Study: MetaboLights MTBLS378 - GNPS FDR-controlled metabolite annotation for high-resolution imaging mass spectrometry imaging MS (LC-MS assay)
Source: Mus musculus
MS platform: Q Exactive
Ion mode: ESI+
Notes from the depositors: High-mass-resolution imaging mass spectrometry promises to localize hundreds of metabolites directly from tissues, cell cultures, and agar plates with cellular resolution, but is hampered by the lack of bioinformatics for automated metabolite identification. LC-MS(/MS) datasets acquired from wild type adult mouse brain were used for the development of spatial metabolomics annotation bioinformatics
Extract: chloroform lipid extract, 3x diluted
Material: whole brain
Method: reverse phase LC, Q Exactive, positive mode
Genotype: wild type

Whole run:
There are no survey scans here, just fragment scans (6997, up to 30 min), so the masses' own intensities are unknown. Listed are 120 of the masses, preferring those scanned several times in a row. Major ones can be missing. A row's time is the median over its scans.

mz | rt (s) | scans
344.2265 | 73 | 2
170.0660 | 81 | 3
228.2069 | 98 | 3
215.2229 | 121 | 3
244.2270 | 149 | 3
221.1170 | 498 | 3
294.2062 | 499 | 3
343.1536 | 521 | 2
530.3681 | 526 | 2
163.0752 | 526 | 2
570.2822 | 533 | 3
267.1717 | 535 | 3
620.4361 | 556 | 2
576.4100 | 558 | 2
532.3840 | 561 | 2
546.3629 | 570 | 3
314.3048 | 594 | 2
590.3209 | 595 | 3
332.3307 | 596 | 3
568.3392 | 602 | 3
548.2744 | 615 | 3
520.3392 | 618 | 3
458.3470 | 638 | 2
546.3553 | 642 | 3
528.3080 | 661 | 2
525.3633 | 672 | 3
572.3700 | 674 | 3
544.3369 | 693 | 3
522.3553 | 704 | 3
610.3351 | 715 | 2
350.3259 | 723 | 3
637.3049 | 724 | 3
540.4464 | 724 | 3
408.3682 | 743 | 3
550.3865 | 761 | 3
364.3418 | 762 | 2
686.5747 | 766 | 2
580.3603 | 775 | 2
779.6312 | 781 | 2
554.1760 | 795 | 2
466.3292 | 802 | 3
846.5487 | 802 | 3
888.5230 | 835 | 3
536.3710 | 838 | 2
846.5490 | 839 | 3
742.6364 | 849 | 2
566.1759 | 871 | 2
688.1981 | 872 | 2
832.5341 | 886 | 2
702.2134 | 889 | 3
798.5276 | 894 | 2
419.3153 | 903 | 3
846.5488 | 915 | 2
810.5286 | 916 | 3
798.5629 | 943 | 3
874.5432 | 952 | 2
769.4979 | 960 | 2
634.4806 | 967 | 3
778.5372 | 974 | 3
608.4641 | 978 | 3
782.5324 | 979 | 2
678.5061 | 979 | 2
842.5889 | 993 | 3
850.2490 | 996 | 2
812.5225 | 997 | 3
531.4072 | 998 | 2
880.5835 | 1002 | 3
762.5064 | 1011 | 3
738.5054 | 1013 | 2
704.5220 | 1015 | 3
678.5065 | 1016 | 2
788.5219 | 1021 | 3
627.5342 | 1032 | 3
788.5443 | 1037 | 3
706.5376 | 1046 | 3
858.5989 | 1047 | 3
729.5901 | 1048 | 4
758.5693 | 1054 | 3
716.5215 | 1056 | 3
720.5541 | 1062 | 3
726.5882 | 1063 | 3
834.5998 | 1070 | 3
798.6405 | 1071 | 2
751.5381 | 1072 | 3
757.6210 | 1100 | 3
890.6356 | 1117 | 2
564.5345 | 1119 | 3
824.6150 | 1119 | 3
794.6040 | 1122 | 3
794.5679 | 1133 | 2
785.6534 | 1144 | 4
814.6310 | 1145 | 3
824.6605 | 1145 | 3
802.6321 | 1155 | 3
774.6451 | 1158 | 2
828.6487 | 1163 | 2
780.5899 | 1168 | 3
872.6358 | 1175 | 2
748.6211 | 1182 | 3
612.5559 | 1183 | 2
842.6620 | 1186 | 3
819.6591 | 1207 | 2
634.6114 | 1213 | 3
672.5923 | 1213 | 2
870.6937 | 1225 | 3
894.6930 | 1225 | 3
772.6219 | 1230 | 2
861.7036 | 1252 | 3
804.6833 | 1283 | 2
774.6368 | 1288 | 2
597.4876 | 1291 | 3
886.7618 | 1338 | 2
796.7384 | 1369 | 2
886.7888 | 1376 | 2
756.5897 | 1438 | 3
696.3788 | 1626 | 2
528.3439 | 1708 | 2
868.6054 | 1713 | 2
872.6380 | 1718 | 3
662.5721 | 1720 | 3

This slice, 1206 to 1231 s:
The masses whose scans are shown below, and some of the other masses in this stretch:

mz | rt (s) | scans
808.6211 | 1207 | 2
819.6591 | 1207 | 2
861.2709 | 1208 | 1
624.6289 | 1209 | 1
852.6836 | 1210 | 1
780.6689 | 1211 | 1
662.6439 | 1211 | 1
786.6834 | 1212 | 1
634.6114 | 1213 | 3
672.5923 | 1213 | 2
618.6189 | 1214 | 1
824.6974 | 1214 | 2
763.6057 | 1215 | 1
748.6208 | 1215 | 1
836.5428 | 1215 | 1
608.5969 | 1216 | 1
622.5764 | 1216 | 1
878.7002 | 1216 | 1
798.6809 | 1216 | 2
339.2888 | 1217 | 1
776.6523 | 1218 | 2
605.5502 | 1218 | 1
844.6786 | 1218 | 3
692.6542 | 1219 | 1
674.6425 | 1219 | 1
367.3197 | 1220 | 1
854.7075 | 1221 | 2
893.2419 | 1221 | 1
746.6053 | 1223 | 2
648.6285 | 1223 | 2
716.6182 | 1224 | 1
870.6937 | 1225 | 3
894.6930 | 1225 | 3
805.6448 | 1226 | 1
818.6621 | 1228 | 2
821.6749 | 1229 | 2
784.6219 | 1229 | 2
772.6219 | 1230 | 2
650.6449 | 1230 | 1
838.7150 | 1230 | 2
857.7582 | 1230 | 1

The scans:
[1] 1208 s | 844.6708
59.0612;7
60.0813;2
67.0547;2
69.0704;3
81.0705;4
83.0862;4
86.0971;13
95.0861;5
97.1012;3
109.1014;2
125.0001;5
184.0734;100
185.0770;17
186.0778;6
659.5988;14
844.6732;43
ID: Small ions: 95.0861 C7H11+, 86.0971 C5H12N+, 59.0612 C2H7N2+.

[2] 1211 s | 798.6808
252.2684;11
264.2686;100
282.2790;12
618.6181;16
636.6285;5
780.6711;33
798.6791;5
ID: Level 3: HexCer 18:1;O2/23:0 | C47H91NO8 | [M+H]+.
Peak assignments: 264.2686 = C18H34N+ | 780.6711 = C47H90NO7+ | 798.6791 = C47H92NO8+ (precursor)

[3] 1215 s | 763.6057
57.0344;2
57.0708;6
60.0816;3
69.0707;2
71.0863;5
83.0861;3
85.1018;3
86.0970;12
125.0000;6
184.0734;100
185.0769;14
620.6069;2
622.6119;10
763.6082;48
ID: A weak lead: PC 34:0, C42H84NO8P, [M+H]+. The selected precursor is its M+1 isotope peak.

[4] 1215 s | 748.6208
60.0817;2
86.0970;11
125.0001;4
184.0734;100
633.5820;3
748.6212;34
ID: Level 3: PC O-34:0 | C42H86NO7P | [M+H]+.
Peak assignments: 86.0970 = C5H12N+ | 125.0001 = C2H6O4P+ | 748.6212 = C42H87NO7P+ (precursor)

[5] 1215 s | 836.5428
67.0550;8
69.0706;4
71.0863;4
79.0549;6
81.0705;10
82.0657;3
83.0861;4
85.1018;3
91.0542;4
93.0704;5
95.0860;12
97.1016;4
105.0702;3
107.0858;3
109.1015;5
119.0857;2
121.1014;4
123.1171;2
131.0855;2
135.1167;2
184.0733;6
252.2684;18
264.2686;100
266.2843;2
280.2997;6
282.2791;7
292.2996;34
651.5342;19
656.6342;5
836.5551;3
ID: Likely the lipid PS 40:6 (C46H78NO10P, [M+H]+).
Peak assignments: 67.0550 = C5H7+ | 71.0863 = C5H11+ | 79.0549 = C6H7+ | 81.0705 = C6H9+ | 83.0861 = C6H11+ | 93.0704 = C7H9+ | 95.0860 = C7H11+ | 97.1016 = C7H13+ | 109.1015 = C8H13+ | 264.2686 = C18H34N+ | 836.5551 = C46H79NO10P+ (precursor)

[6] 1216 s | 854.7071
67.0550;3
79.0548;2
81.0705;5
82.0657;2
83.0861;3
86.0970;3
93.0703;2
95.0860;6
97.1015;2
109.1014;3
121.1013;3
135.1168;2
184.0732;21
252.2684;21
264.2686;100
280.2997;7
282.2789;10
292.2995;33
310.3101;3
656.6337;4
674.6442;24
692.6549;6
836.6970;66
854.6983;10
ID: Likely the lipid HexCer 44:2;O3 (C50H95NO9, [M+H]+).

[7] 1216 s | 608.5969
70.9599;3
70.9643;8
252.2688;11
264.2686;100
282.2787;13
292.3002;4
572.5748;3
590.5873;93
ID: Lipid: Cer 18:1;O2/21:0 (C39H77NO3, [M+H]+).
Peak assignments: 252.2688 = C17H34N+ | 264.2686 = C18H34N+ | 292.3002 = C20H38N+ | 590.5873 = C39H76NO2+

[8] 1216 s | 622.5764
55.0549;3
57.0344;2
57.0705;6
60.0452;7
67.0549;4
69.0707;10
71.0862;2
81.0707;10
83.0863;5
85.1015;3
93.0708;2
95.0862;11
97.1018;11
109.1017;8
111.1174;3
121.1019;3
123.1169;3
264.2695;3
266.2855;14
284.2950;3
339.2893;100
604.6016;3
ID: Composition C39H76NO4+; not identified further.

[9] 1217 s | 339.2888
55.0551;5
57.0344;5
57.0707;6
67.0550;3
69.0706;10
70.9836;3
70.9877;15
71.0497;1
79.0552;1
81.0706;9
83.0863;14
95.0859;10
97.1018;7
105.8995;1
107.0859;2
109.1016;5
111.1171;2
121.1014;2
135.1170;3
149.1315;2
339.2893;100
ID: Composition C21H39O3+; not identified further. Likely class: Glycerolipids. May be an in-source fragment.
Peak assignments: 55.0551 = C4H7+ | 57.0344 = C3H5O+ | 57.0707 = C4H9+ | 67.0550 = C5H7+ | 69.0706 = C5H9+ | 71.0497 = C4H7O+ | 79.0552 = C6H7+ | 81.0706 = C6H9+ | 83.0863 = C6H11+ | 95.0859 = C7H11+ | 97.1018 = C7H13+ | 107.0859 = C8H11+ | 109.1016 = C8H13+ | 111.1171 = C8H15+ | 121.1014 = C9H13+ | 135.1170 = C10H15+ | 339.2893 = C21H39O3+ (precursor)

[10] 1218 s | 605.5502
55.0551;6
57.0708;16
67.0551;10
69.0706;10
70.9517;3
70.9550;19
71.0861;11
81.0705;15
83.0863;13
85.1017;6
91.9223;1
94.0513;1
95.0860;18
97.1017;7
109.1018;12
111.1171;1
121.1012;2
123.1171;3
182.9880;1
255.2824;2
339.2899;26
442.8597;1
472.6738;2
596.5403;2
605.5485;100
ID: Small ions: 123.1171 C9H15+, 121.1012 C9H13+, 111.1171 C8H15+, 109.1018 C8H13+, 97.1017 C7H13+, 95.0860 C7H11+, 85.1017 C6H13+, 83.0863 C6H11+, 81.0705 C6H9+, 71.0861 C5H11+, 69.0706 C5H9+, 67.0551 C5H7+, 57.0708 C4H9+.

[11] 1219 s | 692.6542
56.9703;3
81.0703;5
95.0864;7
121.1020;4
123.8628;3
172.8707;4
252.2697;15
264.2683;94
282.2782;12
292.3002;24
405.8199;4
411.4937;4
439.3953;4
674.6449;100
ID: Likely formula C44H85NO4 ([M+H]+, ion C44H86NO4+). Likely class: Sphingolipids.
Peak assignments: 81.0703 = C6H9+ | 95.0864 = C7H11+ | 252.2697 = C17H34N+ | 292.3002 = C20H38N+ | 674.6449 = C44H84NO3+

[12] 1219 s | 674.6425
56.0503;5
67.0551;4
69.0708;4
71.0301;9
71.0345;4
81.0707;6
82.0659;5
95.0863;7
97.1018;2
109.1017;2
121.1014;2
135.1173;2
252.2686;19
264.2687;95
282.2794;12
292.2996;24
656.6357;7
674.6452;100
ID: Elutes with scan 11, and the two masses fit one molecule, C44H85NO4, as [M+H]+ there and [M+H-H2O]+ here. Without that clue: Fragments are those of a ceramide. Mass fits Cer 18:1;O2/26:2, C44H83NO3, as [M+H]+. Double-bond positions are not determined.
Peak assignments: 56.0503 = C3H6N+ | 67.0551 = C5H7+ | 69.0708 = C5H9+ | 81.0707 = C6H9+ | 82.0659 = C5H8N+ | 95.0863 = C7H11+ | 252.2686 = C17H34N+ | 264.2687 = C18H34N+ | 282.2794 = C18H36NO+ | 656.6357 = C44H82NO2+ | 674.6452 = C44H84NO3+ (precursor)

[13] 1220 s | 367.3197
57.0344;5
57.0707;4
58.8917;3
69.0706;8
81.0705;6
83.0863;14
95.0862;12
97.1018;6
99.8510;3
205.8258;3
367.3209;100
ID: Best ion formula, uncertain: C23H43O3+.
Peak assignments: 57.0344 = C3H5O+ | 57.0707 = C4H9+ | 69.0706 = C5H9+ | 81.0705 = C6H9+ | 83.0863 = C6H11+ | 95.0862 = C7H11+ | 97.1018 = C7H13+ | 367.3209 = C23H43O3+ (precursor)

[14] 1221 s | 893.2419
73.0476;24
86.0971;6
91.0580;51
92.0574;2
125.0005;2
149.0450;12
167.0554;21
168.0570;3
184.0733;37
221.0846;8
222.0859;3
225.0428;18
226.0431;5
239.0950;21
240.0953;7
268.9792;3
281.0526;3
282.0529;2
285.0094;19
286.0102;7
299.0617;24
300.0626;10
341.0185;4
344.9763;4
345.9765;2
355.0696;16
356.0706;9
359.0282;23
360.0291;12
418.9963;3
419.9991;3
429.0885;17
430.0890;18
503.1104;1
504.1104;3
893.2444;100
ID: Reads as siloxane background ion.

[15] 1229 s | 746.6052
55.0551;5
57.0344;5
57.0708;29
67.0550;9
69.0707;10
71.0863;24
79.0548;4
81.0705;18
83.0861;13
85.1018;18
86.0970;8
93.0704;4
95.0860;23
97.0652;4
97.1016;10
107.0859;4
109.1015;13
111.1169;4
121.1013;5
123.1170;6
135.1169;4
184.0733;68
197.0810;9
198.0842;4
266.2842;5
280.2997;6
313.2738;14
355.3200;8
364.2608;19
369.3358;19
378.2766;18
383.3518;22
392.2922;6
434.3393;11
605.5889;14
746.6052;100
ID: Best ion formula, uncertain: C42H85NO7P+. Likely class: Glycerophospholipids.
Peak assignments: 55.0551 = C4H7+ | 57.0344 = C3H5O+ | 57.0708 = C4H9+ | 67.0550 = C5H7+ | 69.0707 = C5H9+ | 71.0863 = C5H11+ | 79.0548 = C6H7+ | 81.0705 = C6H9+ | 83.0861 = C6H11+ | 85.1018 = C6H13+ | 86.0970 = C5H12N+ | 93.0704 = C7H9+ | 95.0860 = C7H11+ | 97.0652 = C6H9O+ | 97.1016 = C7H13+ | 107.0859 = C8H11+ | 109.1015 = C8H13+ | 111.1169 = C8H15+ | 121.1013 = C9H13+ | 123.1170 = C9H15+ | 135.1169 = C10H15+ | 197.0810 = C10H13O4+ | 266.2842 = C18H36N+ | 313.2738 = C19H37O3+ | 364.2608 = C22H36O4+• | 378.2766 = C23H38O4+• | 605.5889 = C40H77O3+ | 746.6052 = C42H85NO7P+ (precursor)

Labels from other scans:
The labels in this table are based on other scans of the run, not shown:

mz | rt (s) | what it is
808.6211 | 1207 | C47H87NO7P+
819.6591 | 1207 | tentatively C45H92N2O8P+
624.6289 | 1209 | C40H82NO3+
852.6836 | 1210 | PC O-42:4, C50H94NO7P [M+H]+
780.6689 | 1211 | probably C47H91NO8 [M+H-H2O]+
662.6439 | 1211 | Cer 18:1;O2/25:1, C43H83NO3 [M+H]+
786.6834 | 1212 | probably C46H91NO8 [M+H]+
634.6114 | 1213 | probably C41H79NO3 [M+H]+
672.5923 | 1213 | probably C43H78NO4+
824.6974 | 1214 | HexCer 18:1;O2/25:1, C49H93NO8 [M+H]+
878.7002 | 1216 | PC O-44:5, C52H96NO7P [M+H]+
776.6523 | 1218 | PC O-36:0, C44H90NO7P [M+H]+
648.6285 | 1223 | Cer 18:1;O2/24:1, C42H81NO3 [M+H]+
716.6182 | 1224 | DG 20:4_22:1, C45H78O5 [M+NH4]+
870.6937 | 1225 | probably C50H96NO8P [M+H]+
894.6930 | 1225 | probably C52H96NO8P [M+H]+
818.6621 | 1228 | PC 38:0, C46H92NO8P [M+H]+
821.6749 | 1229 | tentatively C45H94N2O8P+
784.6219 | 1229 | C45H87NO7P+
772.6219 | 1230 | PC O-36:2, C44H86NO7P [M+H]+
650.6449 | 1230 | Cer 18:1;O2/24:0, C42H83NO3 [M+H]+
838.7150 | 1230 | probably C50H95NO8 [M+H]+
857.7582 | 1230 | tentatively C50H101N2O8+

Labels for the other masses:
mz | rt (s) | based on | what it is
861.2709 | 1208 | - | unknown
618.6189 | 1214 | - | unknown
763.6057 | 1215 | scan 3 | perhaps an isotope peak of C42H85NO8P+
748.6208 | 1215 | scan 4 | PC O-34:0, C42H86NO7P [M+H]+
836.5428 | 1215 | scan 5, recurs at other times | likely PS 40:6, C46H78NO10P [M+H]+ (perhaps background, or a peak's tail)
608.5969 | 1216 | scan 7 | Cer 18:1;O2/21:0, C39H77NO3 [M+H]+
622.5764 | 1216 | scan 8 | probably C39H76NO4+
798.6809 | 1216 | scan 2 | HexCer 18:1;O2/23:0, C47H91NO8 [M+H]+
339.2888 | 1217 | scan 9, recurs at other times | C21H39O3+ (perhaps background, or a peak's tail)
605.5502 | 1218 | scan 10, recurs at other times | unknown (perhaps background, or a peak's tail)
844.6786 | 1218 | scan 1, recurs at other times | unknown (perhaps background, or a peak's tail)
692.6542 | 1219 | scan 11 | probably C44H85NO4 [M+H]+
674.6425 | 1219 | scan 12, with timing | Cer 18:1;O2/26:2, C44H83NO3 [M+H]+, though it may just be [M+H-H2O]+ of the molecule that gives 692.6542 (C44H85NO4)
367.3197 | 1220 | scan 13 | tentatively C23H43O3+
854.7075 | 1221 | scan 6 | likely HexCer 44:2;O3, C50H95NO9 [M+H]+
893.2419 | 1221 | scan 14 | probably a siloxane background ion
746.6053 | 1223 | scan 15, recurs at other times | tentatively C42H85NO7P+ (perhaps background, or a peak's tail)
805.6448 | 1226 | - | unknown